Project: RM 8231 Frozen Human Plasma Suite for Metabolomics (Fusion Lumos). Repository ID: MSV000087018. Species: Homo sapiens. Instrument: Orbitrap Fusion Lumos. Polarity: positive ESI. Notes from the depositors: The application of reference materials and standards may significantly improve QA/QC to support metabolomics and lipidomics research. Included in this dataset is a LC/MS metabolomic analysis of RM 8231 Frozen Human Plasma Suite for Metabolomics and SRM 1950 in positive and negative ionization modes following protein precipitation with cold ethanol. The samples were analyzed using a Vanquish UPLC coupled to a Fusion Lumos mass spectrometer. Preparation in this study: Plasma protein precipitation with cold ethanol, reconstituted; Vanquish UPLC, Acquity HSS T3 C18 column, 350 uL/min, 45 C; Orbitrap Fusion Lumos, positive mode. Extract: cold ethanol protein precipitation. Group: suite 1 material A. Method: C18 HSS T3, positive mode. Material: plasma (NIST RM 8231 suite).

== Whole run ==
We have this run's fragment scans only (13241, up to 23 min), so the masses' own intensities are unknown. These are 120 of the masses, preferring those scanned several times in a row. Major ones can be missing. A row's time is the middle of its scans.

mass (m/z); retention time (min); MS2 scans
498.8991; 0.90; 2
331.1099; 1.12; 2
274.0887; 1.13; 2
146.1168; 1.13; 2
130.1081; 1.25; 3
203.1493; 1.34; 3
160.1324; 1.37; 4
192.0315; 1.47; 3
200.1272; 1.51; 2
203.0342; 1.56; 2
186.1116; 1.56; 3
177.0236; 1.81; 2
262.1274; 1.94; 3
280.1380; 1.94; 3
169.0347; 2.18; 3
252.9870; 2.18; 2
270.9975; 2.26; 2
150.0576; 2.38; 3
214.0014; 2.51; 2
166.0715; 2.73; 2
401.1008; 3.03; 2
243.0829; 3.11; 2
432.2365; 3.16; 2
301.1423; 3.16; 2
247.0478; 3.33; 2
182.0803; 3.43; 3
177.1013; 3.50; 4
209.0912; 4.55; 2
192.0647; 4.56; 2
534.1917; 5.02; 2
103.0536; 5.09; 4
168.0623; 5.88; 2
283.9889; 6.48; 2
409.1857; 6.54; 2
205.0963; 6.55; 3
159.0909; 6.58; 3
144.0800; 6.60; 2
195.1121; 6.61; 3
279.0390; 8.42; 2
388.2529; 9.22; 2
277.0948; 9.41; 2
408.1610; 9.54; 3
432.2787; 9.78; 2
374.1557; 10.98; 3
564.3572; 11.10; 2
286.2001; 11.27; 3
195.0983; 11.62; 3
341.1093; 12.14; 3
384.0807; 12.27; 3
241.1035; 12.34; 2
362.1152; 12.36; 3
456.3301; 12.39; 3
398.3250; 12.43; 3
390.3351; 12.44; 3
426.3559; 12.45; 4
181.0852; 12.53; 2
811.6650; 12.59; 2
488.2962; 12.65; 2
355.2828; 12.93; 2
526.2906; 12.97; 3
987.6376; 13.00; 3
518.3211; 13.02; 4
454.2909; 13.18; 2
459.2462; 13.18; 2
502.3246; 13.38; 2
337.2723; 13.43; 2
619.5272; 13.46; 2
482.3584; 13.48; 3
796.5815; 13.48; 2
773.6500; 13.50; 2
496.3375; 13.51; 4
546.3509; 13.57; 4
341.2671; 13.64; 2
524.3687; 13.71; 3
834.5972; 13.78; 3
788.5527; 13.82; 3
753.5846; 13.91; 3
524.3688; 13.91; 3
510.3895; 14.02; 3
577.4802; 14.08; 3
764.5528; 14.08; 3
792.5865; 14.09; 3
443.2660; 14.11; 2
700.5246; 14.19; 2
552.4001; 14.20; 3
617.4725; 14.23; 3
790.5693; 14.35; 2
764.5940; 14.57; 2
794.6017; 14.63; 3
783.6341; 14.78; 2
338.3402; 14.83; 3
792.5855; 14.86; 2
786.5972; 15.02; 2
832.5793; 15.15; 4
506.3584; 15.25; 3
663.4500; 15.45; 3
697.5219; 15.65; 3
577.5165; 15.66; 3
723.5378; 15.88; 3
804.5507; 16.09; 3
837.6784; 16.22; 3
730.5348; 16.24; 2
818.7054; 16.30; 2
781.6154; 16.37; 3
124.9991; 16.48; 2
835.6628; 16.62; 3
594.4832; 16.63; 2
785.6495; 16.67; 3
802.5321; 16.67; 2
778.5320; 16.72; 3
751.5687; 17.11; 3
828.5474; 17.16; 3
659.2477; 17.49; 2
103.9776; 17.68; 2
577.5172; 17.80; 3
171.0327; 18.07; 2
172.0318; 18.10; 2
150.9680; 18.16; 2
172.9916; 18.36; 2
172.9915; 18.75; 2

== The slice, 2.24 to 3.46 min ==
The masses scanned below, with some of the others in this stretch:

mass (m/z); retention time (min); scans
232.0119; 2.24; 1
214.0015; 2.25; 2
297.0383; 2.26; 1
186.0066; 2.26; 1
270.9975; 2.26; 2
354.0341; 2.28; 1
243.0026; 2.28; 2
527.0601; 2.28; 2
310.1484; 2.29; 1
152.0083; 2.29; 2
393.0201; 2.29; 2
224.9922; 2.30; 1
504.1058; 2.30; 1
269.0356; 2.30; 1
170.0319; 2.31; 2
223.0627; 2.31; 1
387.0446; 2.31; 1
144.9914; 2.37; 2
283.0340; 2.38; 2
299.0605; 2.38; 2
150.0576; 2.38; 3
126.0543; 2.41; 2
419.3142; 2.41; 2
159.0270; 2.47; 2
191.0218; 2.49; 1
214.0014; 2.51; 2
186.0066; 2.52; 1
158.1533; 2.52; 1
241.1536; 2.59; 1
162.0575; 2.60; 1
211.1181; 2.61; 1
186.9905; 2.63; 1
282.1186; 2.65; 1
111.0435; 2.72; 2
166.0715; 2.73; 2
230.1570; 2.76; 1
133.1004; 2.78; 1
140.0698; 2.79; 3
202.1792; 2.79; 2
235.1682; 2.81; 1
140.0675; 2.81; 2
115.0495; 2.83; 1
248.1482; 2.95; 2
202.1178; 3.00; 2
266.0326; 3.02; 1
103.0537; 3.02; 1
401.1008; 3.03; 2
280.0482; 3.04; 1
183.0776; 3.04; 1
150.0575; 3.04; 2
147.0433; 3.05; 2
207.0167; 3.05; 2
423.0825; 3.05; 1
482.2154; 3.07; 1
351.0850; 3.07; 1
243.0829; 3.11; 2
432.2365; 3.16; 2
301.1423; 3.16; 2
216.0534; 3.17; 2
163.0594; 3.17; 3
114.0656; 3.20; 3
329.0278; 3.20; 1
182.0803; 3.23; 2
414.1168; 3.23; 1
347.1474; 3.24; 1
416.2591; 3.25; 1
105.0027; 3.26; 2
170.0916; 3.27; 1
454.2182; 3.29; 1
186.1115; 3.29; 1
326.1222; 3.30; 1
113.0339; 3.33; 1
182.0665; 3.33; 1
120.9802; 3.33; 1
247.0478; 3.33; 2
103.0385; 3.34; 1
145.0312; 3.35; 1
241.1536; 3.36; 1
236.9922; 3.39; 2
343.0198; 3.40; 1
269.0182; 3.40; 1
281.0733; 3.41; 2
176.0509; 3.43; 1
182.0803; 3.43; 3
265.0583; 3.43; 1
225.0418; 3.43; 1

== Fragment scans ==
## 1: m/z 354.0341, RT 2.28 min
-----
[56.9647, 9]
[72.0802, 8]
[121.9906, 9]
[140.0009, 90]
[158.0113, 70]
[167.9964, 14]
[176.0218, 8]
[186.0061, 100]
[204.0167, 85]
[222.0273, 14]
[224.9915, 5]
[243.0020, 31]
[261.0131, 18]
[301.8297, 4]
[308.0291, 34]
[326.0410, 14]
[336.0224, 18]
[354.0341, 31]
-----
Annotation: Losses from the precursor: H2O to 336.0224. By mass alone: 72.0802 C4H10N+. Formula: undetermined. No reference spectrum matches.

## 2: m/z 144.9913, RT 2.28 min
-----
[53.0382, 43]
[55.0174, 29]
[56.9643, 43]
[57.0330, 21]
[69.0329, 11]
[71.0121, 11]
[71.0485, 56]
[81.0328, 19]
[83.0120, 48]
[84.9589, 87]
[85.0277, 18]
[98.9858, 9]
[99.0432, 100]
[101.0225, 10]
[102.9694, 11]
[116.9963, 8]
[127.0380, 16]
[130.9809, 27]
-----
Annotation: By mass alone: 83.0120 C4H3O2+, 71.0121 C3H3O2+. Formula: undetermined. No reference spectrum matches.

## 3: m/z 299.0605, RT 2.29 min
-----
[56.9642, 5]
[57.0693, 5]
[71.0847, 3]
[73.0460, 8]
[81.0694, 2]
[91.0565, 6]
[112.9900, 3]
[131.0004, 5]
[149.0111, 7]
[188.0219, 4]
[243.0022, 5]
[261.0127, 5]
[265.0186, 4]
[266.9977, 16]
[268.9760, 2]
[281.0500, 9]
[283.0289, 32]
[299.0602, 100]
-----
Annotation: Losses from the precursor: H2O to 281.0500. By mass alone: 81.0694 C6H9+, 71.0847 C5H11+, 57.0693 C4H9+. Formula: undetermined. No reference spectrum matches.

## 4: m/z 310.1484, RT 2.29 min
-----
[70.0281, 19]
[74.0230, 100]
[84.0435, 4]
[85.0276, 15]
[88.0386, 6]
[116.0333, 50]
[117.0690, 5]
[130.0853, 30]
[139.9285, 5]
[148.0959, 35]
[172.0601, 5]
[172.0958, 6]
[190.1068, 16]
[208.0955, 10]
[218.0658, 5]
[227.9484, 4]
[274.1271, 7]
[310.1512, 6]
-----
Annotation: Ion C12H24NO8+, likely [M+H]+ of C12H23NO8; structure open.
Fragment ions:
  m/z 70.0281 C3H4NO+
  m/z 74.0230 C2H4NO2+
  m/z 84.0435 C4H6NO+
  m/z 85.0276 C4H5O2+
  m/z 88.0386 C3H6NO2+
  m/z 116.0333 C4H6NO3+ (C8H18O5 lost)
  m/z 117.0690 C9H9+
  m/z 130.0853 C6H12NO2+ (C6H12O6 lost)
  m/z 148.0959 C6H14NO3+ (C6H10O5 lost)
  m/z 172.0958 C8H14NO3+ (C4H10O5 lost)
  m/z 190.1068 C8H16NO4+ (C4H8O4 lost)
  m/z 208.0955 C11H14NO3+
  m/z 274.1271 C12H20NO6+ (2 H2O lost)

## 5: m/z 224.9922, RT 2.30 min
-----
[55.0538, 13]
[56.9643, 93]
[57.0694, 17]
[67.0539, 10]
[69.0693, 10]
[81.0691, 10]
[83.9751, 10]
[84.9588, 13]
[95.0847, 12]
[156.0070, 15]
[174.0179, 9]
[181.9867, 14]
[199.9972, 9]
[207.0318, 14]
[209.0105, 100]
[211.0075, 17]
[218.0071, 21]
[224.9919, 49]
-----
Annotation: Probably not a sample metabolite as such: calcium adduct ion, CaC5H5N4O4+.

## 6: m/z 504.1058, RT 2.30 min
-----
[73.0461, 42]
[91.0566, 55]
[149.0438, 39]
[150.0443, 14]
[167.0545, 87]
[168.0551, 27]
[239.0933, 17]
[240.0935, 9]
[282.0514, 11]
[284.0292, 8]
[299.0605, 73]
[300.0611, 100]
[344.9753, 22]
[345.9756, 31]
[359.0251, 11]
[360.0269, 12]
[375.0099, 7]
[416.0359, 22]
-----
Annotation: Likely siloxane background ion.

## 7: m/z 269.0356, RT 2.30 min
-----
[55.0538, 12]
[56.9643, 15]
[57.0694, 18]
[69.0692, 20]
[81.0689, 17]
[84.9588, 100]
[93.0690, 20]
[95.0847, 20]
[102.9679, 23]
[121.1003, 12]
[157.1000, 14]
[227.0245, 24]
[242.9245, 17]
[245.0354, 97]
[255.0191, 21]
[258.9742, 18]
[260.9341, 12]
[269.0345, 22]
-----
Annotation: Probably not a sample metabolite as such: calcium adduct ion, CaC7H17O6S+.

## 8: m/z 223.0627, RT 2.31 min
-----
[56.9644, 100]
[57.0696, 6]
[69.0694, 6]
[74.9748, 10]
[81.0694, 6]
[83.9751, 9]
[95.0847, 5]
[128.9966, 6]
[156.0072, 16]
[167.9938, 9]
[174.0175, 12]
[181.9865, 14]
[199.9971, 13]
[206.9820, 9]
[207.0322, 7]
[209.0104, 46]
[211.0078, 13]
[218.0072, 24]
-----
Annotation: By mass alone: 81.0694 C6H9+, 69.0694 C5H9+, 57.0696 C4H9+. Formula: undetermined. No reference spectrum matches.

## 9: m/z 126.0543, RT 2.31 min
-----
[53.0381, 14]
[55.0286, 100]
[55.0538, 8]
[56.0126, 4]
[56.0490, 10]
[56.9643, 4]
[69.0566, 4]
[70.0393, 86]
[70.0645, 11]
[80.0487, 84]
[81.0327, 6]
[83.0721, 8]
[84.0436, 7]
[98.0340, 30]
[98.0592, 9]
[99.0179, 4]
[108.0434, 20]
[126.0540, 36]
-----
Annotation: Ion C6H8NO2+, likely [M+H]+ of C6H7NO2; structure open.

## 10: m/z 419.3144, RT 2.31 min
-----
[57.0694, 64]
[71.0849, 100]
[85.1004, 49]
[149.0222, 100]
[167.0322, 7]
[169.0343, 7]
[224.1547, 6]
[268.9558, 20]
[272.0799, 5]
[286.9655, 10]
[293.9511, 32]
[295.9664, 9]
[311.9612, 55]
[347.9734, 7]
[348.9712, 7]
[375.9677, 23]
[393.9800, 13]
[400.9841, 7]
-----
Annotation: Ion formula probably C26H43O4+. The call may need more than this one scan.
Fragment ions:
  m/z 57.0694 C4H9+
  m/z 71.0849 C5H11+
  m/z 85.1004 C6H13+
  m/z 149.0222 C8H5O3+
  m/z 167.0322 C8H7O4+

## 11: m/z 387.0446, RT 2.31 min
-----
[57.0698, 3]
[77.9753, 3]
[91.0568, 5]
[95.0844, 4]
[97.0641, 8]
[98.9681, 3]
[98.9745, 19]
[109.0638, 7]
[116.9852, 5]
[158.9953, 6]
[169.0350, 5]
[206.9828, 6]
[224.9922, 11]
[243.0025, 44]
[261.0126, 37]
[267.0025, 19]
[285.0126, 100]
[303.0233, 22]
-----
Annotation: Losses from the precursor: C6H10O5 to 224.9922. By mass alone: 109.0638 C7H9O+, 97.0641 C6H9O+. Ranked ion formulas (unconfirmed): C12H16N2NaO9S+ 0.25. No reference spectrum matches.

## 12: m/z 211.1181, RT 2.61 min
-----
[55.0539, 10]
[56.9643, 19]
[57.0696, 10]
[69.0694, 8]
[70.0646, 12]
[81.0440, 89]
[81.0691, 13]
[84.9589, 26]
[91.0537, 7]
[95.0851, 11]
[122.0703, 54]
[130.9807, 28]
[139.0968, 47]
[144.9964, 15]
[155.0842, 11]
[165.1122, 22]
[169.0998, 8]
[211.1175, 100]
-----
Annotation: Ion C9H15N4O2+, likely [M+H]+ of C9H14N4O2; structure open.
Chance of each structure for C9H14N4O2 [M+H]+:
  18% Cc1ncc(CNC(=O)C(C)O)c(N)n1 (in silico)
  82% something else
Fragment ions:
  m/z 55.0539 C4H7+ (C5H8N4O2 lost)
  m/z 57.0696 C4H9+ (C5H6N4O2 lost)
  m/z 69.0694 C5H9+ (C4H6N4O2 lost)
  m/z 70.0646 C4H8N+ (C5H7N3O2 lost)
  m/z 81.0440 C4H5N2+ (C5H10N2O2 lost)
  m/z 81.0691 C6H9+ (C3H6N4O2 lost)
  m/z 91.0537 C7H7+ (C2H8N4O2 lost)
  m/z 95.0851 C7H11+ (C2H4N4O2 lost)
  m/z 122.0703 C6H8N3+ (C3H7NO2 lost)
  m/z 139.0968 C6H11N4+ (C3H4O2 lost)
  m/z 165.1122 C8H13N4+ (CH2O2 lost)
  m/z 211.1175 C9H15N4O2+ (precursor)

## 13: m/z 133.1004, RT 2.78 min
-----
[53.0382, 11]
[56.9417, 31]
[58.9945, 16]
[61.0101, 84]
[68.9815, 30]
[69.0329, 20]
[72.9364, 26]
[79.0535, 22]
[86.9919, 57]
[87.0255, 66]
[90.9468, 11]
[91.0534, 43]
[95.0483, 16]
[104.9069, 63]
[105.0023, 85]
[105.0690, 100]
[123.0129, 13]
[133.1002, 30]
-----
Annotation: The ion is C10H13+. Some main peaks are unassigned, so the spectrum may be mixed.

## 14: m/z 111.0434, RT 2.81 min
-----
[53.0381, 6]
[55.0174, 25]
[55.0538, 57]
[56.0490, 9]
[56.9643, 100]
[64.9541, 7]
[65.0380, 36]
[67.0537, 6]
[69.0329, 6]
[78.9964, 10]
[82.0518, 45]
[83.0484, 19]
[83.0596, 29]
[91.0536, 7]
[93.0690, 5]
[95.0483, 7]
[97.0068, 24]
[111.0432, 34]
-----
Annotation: Ion C6H7O2+, likely [M+H]+ of C6H6O2; structure open.

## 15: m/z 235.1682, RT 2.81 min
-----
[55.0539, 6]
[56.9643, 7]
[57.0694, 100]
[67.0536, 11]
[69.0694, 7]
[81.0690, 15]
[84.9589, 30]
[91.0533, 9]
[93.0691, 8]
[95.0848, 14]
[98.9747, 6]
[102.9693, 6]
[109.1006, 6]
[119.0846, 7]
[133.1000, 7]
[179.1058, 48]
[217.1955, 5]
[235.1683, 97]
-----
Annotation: [M+H]+ of C15H22O2; a weak lead is 3,5-Ditert-butyl-4-hydroxybenzaldehyde, CC(C)(C)c1cc(C=O)cc(C(C)(C)C)c1O or something close to it.
Chance of each structure for C15H22O2 [M+H]+:
  36% 3,5-Ditert-butyl-4-hydroxybenzaldehyde, CC(C)(C)c1cc(C=O)cc(C(C)(C)C)c1O
  12% 3,5-Di-tert-butylsalicylaldehyde, CC(C)(C)c1cc(C=O)c(O)c(C(C)(C)C)c1
  52% something else
Fragment ions:
  m/z 55.0539 C4H7+ (C11H16O2 lost)
  m/z 57.0694 C4H9+ (C11H14O2 lost)
  m/z 67.0536 C5H7+ (C10H16O2 lost)
  m/z 69.0694 C5H9+ (C10H14O2 lost)
  m/z 81.0690 C6H9+ (C9H14O2 lost)
  m/z 91.0533 C7H7+ (C8H16O2 lost)
  m/z 93.0691 C7H9+ (C8H14O2 lost)
  m/z 95.0848 C7H11+ (C8H12O2 lost)
  m/z 109.1006 C8H13+ (C7H10O2 lost)
  m/z 119.0846 C9H11+ (C6H12O2 lost)
  m/z 133.1000 C10H13+ (C5H10O2 lost)
  m/z 179.1058 C11H15O2+ (C4H8 lost)
  m/z 235.1683 C15H23O2+ (precursor)

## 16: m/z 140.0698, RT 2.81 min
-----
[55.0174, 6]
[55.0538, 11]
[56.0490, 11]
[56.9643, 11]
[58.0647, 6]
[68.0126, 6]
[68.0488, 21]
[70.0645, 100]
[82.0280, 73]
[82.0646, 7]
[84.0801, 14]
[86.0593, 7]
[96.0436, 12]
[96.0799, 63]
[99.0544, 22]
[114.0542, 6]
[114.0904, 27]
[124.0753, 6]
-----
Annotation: Ion formula probably C7H10NO2+.
Fragment ions:
  m/z 55.0174 C3H3O+ (C4H7NO lost)
  m/z 55.0538 C4H7+ (C3H3NO2 lost)
  m/z 56.0490 C3H6N+ (C4H4O2 lost)
  m/z 58.0647 C3H8N+ (C4H2O2 lost)
  m/z 68.0126 C3H2NO+ (C4H8O lost)
  m/z 68.0488 C4H6N+ (C3H4O2 lost)
  m/z 70.0645 C4H8N+ (C3H2O2 lost)
  m/z 82.0280 C4H4NO+ (C3H6O lost)
  m/z 82.0646 C5H8N+ (C2H2O2 lost)
  m/z 84.0801 C5H10N+ (C2O2 lost)
  m/z 86.0593 C4H8NO+ (C3H2O lost)
  m/z 96.0436 C5H6NO+ (C2H4O lost)
  m/z 96.0799 C6H10N+ (CO2 lost)
  m/z 114.0542 C5H8NO2+ (C2H2 lost)

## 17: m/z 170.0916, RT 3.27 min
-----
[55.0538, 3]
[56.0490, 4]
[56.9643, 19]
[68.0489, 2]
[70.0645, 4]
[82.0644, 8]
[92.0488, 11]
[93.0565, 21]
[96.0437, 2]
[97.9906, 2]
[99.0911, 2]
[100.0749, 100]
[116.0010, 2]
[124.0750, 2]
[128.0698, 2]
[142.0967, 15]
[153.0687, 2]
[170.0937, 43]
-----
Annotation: Ion C7H12N3O2+, likely [M+H]+ of C7H11N3O2; structure open.
Fragment ions:
  m/z 82.0644 C5H8N+ (C2H4N2O2 lost)
  m/z 92.0488 C6H6N+ (CH6N2O2 lost)
  m/z 93.0565 C6H7N+•
  m/z 100.0749 C5H10NO+ (C2H2N2O lost)
  m/z 142.0967 C6H12N3O+ (CO lost)

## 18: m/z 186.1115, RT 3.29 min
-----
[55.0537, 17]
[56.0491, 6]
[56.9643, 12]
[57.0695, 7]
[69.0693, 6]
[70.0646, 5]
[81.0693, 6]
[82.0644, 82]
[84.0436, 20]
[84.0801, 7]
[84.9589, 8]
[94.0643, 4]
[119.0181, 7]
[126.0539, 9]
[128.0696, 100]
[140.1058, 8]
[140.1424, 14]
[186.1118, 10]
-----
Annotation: Ion C9H16NO3+, likely [M+H]+ of C9H15NO3; structure open.
Chance of each structure for C9H15NO3 [M+H]+:
  15% CC(=O)CC(C)NC1CCOC1=O (in silico)
  3% CC(=O)CCN1CCCC1C(=O)O (in silico)
  82% something else
Fragment ions:
  m/z 55.0537 C4H7+ (C5H9NO3 lost)
  m/z 56.0491 C3H6N+ (C6H10O3 lost)
  m/z 57.0695 C4H9+ (C5H7NO3 lost)
  m/z 69.0693 C5H9+ (C4H7NO3 lost)
  m/z 70.0646 C4H8N+ (C5H8O3 lost)
  m/z 81.0693 C6H9+ (C3H7NO3 lost)
  m/z 82.0644 C5H8N+ (C4H8O3 lost)
  m/z 84.0436 C4H6NO+ (C5H10O2 lost)
  m/z 84.0801 C5H10N+ (C4H6O3 lost)
  m/z 94.0643 C6H8N+ (C3H8O3 lost)
  m/z 126.0539 C6H8NO2+ (C3H8O lost)
  m/z 128.0696 C6H10NO2+ (C3H6O lost)
  m/z 140.1058 C8H14NO+ (CH2O2 lost)
  m/z 186.1118 C9H16NO3+ (precursor)

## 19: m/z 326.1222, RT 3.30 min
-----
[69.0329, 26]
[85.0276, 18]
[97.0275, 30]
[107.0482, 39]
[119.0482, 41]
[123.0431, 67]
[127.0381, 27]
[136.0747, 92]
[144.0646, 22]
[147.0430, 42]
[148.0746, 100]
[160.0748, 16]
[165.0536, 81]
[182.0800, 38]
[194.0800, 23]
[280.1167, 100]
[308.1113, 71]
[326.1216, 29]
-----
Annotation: The ion is C15H20NO7+.
Fragment ions:
  m/z 69.0329 C4H5O+
  m/z 85.0276 C4H5O2+
  m/z 97.0275 C5H5O2+
  m/z 107.0482 C7H7O+
  m/z 119.0482 C8H7O+
  m/z 123.0431 C7H7O2+
  m/z 127.0381 C6H7O3+ (C9H13NO4 lost)
  m/z 136.0747 C8H10NO+ (C7H10O6 lost)
  m/z 144.0646 C6H10NO3+ (C9H10O4 lost)
  m/z 147.0430 C9H7O2+ (C6H13NO5 lost)
  m/z 148.0746 C9H10NO+ (C6H10O6 lost)
  m/z 160.0748 C10H10NO+ (C5H10O6 lost)
  m/z 165.0536 C9H9O3+ (C6H11NO4 lost)
  m/z 182.0800 C9H12NO3+ (C6H8O4 lost)
  m/z 194.0800 C10H12NO3+ (C5H8O4 lost)
  m/z 280.1167 C14H18NO5+ (CH2O2 lost)
  m/z 308.1113 C15H18NO6+ (H2O lost)
  m/z 326.1216 C15H20NO7+ (precursor)

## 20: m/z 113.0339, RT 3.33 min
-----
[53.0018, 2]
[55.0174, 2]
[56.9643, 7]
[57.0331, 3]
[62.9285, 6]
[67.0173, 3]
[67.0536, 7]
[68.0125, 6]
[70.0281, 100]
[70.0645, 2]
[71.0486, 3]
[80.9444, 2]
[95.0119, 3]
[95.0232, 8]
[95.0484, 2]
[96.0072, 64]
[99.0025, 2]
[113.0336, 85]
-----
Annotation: Tentatively Uracil, O=c1cc[nH]c(=O)[nH]1 (C4H4N2O2, [M+H]+).
Chance of each structure for C4H4N2O2 [M+H]+:
  61% Uracil, O=c1cc[nH]c(=O)[nH]1
  39% something else
Fragment ions:
  m/z 68.0125 C3H2NO+ (CH3NO lost)
  m/z 70.0281 C3H4NO+ (HNCO lost)
  m/z 95.0232 C4H3N2O+ (H2O lost)
  m/z 96.0072 C4H2NO2+ (NH3 lost)
  m/z 113.0336 C4H5N2O2+ (precursor)

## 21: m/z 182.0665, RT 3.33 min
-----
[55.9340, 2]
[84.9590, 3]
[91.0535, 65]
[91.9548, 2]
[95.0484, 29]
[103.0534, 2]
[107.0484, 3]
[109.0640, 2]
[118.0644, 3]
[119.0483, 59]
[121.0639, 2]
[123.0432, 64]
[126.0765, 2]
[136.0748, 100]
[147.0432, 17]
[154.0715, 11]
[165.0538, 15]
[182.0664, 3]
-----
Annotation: Ion formula probably C6H8N5O2+. The call may need more than this one scan.

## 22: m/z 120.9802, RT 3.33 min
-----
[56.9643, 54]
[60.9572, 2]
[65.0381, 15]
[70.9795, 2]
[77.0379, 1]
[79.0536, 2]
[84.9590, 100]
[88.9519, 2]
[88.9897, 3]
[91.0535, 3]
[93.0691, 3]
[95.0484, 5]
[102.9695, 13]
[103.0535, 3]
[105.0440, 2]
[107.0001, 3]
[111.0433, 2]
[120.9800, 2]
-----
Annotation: Probably not a sample metabolite as such: calcium adduct ion, CaCH5O4+.

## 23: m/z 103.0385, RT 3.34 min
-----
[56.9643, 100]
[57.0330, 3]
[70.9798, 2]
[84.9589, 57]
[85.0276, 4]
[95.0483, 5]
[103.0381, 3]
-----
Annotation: Ion formula probably C4H7O3+. The call may need more than this one scan. Some main peaks are unassigned, so the spectrum may be mixed.

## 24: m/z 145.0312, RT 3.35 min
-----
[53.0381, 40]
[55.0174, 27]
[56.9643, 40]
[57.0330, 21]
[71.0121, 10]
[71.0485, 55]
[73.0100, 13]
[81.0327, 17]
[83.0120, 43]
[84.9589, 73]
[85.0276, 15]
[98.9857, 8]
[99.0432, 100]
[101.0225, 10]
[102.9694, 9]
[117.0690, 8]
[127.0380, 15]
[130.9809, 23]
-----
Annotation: Ion formula probably C6H9O2S+. This ion alone may not settle the call.
Fragment ions:
  m/z 53.0381 C4H5+ (C2H4O2S lost)
  m/z 55.0174 C3H3O+ (C3H6OS lost)
  m/z 57.0330 C3H5O+ (C3H4OS lost)
  m/z 71.0121 C3H3O2+ (C3H6S lost)
  m/z 71.0485 C4H7O+ (C2H2OS lost)
  m/z 73.0100 C3H5S+ (C3H4O2 lost)
  m/z 81.0327 C5H5O+ (CH4OS lost)
  m/z 83.0120 C4H3O2+ (C2H6S lost)
  m/z 85.0276 C4H5O2+ (C2H4S lost)
  m/z 99.0432 C5H7O2+ (CH2S lost)

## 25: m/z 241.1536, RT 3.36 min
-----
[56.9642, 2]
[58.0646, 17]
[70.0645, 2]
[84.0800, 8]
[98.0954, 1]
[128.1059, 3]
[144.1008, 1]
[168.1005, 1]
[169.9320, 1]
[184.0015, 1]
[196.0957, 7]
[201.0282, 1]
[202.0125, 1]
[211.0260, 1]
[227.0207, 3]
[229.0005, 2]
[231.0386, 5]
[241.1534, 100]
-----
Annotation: Tentatively Ethamivan, CCN(CC)C(=O)c1ccc(O)c(OC)c1 (C12H17NO3, [M+NH4]+).
Chance of each structure for C12H17NO3 [M+NH4]+:
  57% Ethamivan, CCN(CC)C(=O)c1ccc(O)c(OC)c1
  43% something else
Fragment ions:
  m/z 58.0646 C3H8N+ (C9H13NO3 lost)
  m/z 70.0645 C4H8N+ (C8H13NO3 lost)
  m/z 84.0800 C5H10N+ (C7H11NO3 lost)
  m/z 98.0954 C6H12N+ (C6H9NO3 lost)
  m/z 128.1059 C7H14NO+ (C5H7NO2 lost)
  m/z 144.1008 C7H14NO2+ (C5H7NO lost)
  m/z 168.1005 C9H14NO2+ (C3H7NO lost)
  m/z 196.0957 C10H14NO3+ (C2H7N lost)
  m/z 241.1534 C12H21N2O3+ (precursor)

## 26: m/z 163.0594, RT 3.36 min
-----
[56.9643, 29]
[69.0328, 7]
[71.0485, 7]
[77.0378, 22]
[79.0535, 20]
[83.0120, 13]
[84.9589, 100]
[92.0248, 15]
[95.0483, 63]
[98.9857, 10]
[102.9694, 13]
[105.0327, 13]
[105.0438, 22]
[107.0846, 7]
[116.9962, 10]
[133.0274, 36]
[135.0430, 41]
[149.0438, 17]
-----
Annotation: Ion formula probably C6H11O5+. Some main peaks are unassigned, so the spectrum may be mixed.

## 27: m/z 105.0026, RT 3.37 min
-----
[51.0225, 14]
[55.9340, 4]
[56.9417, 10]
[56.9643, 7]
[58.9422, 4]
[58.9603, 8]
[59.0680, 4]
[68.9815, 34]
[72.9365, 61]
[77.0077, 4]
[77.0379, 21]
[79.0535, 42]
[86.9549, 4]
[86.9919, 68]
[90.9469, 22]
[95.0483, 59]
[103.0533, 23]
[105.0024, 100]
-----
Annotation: Losses from the precursor: H2O to 86.9919, 2 H2O to 68.9815, C2H6O to 58.9603. Formula: undetermined. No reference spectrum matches.

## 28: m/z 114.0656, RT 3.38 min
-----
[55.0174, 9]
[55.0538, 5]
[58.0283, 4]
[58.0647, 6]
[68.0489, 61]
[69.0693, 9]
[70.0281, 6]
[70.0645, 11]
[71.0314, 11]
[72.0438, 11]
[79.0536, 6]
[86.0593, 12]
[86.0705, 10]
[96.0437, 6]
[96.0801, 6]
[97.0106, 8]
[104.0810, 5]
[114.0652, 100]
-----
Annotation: Ion C4H8N3O+, likely [M+H]+ of C4H7N3O; structure open.

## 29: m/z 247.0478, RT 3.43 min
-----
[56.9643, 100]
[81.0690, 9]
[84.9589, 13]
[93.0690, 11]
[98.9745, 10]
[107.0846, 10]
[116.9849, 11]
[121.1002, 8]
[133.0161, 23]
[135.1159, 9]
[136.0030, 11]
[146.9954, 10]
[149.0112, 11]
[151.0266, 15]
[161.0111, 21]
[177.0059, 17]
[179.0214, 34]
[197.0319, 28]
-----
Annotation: Probably not a sample metabolite as such: calcium adduct ion, CaC8H15O6+.

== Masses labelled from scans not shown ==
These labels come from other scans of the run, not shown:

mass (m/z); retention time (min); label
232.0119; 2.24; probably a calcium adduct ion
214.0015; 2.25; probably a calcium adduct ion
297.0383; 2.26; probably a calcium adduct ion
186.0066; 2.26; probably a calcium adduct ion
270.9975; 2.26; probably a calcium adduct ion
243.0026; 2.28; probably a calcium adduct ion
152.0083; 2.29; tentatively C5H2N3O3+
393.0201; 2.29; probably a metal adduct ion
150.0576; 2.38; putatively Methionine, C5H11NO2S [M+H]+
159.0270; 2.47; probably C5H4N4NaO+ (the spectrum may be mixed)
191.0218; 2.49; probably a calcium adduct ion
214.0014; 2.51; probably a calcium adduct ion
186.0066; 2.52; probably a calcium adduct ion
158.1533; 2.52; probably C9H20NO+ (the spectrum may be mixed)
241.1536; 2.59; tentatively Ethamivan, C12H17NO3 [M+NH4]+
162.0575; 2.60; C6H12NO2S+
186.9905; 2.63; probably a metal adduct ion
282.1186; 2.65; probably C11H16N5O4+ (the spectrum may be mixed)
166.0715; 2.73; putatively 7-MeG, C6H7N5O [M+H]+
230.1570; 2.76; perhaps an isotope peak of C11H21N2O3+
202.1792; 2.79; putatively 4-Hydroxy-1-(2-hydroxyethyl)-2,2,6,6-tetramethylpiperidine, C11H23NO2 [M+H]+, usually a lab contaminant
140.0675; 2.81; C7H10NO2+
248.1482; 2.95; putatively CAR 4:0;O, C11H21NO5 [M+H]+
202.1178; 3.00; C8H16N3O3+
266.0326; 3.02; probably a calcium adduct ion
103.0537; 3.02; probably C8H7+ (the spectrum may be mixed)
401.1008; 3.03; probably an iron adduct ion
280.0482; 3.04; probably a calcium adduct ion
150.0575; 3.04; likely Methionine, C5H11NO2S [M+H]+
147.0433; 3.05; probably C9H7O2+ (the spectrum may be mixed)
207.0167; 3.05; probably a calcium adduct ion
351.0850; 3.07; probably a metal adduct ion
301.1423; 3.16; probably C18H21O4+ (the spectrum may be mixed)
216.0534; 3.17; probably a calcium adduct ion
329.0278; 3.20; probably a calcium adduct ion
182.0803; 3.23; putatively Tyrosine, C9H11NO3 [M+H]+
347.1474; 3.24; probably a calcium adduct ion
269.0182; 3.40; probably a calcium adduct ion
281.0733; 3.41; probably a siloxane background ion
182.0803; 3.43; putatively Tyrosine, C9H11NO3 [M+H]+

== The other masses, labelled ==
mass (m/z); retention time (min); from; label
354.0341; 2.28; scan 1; no label
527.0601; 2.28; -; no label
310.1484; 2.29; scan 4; probably C12H23NO8 [M+H]+
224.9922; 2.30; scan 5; probably a calcium adduct ion
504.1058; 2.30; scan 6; probably a siloxane background ion
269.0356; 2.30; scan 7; probably a calcium adduct ion
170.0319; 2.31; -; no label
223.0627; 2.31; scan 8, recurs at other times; no label (perhaps background, or a peak's tail)
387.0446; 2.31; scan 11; no label
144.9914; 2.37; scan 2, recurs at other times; no label (perhaps background, or a peak's tail)
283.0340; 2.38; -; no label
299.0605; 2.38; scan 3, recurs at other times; no label (perhaps background, or a peak's tail)
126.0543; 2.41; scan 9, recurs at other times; probably C6H7NO2 [M+H]+ (perhaps background, or a peak's tail)
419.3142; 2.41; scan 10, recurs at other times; tentatively C26H43O4+ (perhaps background, or a peak's tail)
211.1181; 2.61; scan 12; probably C9H14N4O2 [M+H]+
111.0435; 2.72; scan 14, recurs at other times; probably C6H6O2 [M+H]+ (perhaps background, or a peak's tail)
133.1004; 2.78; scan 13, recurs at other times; probably C10H13+ (the spectrum may be mixed) (perhaps background, or a peak's tail)
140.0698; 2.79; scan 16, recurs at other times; tentatively C7H10NO2+ (perhaps background, or a peak's tail)
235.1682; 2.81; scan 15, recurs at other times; tentatively 3,5-Ditert-butyl-4-hydroxybenzaldehyde or an isomer, C15H22O2 [M+H]+, usually a lab contaminant (perhaps background, or a peak's tail)
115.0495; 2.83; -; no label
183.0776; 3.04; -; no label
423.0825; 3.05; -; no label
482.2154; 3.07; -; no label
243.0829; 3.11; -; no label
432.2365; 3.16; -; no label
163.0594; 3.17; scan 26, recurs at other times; tentatively C6H11O5+ (the spectrum may be mixed) (perhaps background, or a peak's tail)
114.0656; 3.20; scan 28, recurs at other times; probably C4H7N3O [M+H]+ (perhaps background, or a peak's tail)
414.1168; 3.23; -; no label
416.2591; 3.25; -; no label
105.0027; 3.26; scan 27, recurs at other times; no label (perhaps background, or a peak's tail)
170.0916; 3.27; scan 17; probably C7H11N3O2 [M+H]+
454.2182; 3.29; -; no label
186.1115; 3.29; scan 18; probably C9H15NO3 [M+H]+
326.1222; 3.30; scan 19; C15H20NO7+
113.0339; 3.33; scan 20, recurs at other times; tentatively Uracil, C4H4N2O2 [M+H]+ (perhaps background, or a peak's tail)
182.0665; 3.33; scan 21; tentatively C6H8N5O2+
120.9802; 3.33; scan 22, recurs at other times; probably a calcium adduct ion (perhaps background, or a peak's tail)
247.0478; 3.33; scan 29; probably a calcium adduct ion
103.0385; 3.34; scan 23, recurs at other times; tentatively C4H7O3+ (the spectrum may be mixed) (perhaps background, or a peak's tail)
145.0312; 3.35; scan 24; tentatively C6H9O2S+
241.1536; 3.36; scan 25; tentatively Ethamivan, C12H17NO3 [M+NH4]+
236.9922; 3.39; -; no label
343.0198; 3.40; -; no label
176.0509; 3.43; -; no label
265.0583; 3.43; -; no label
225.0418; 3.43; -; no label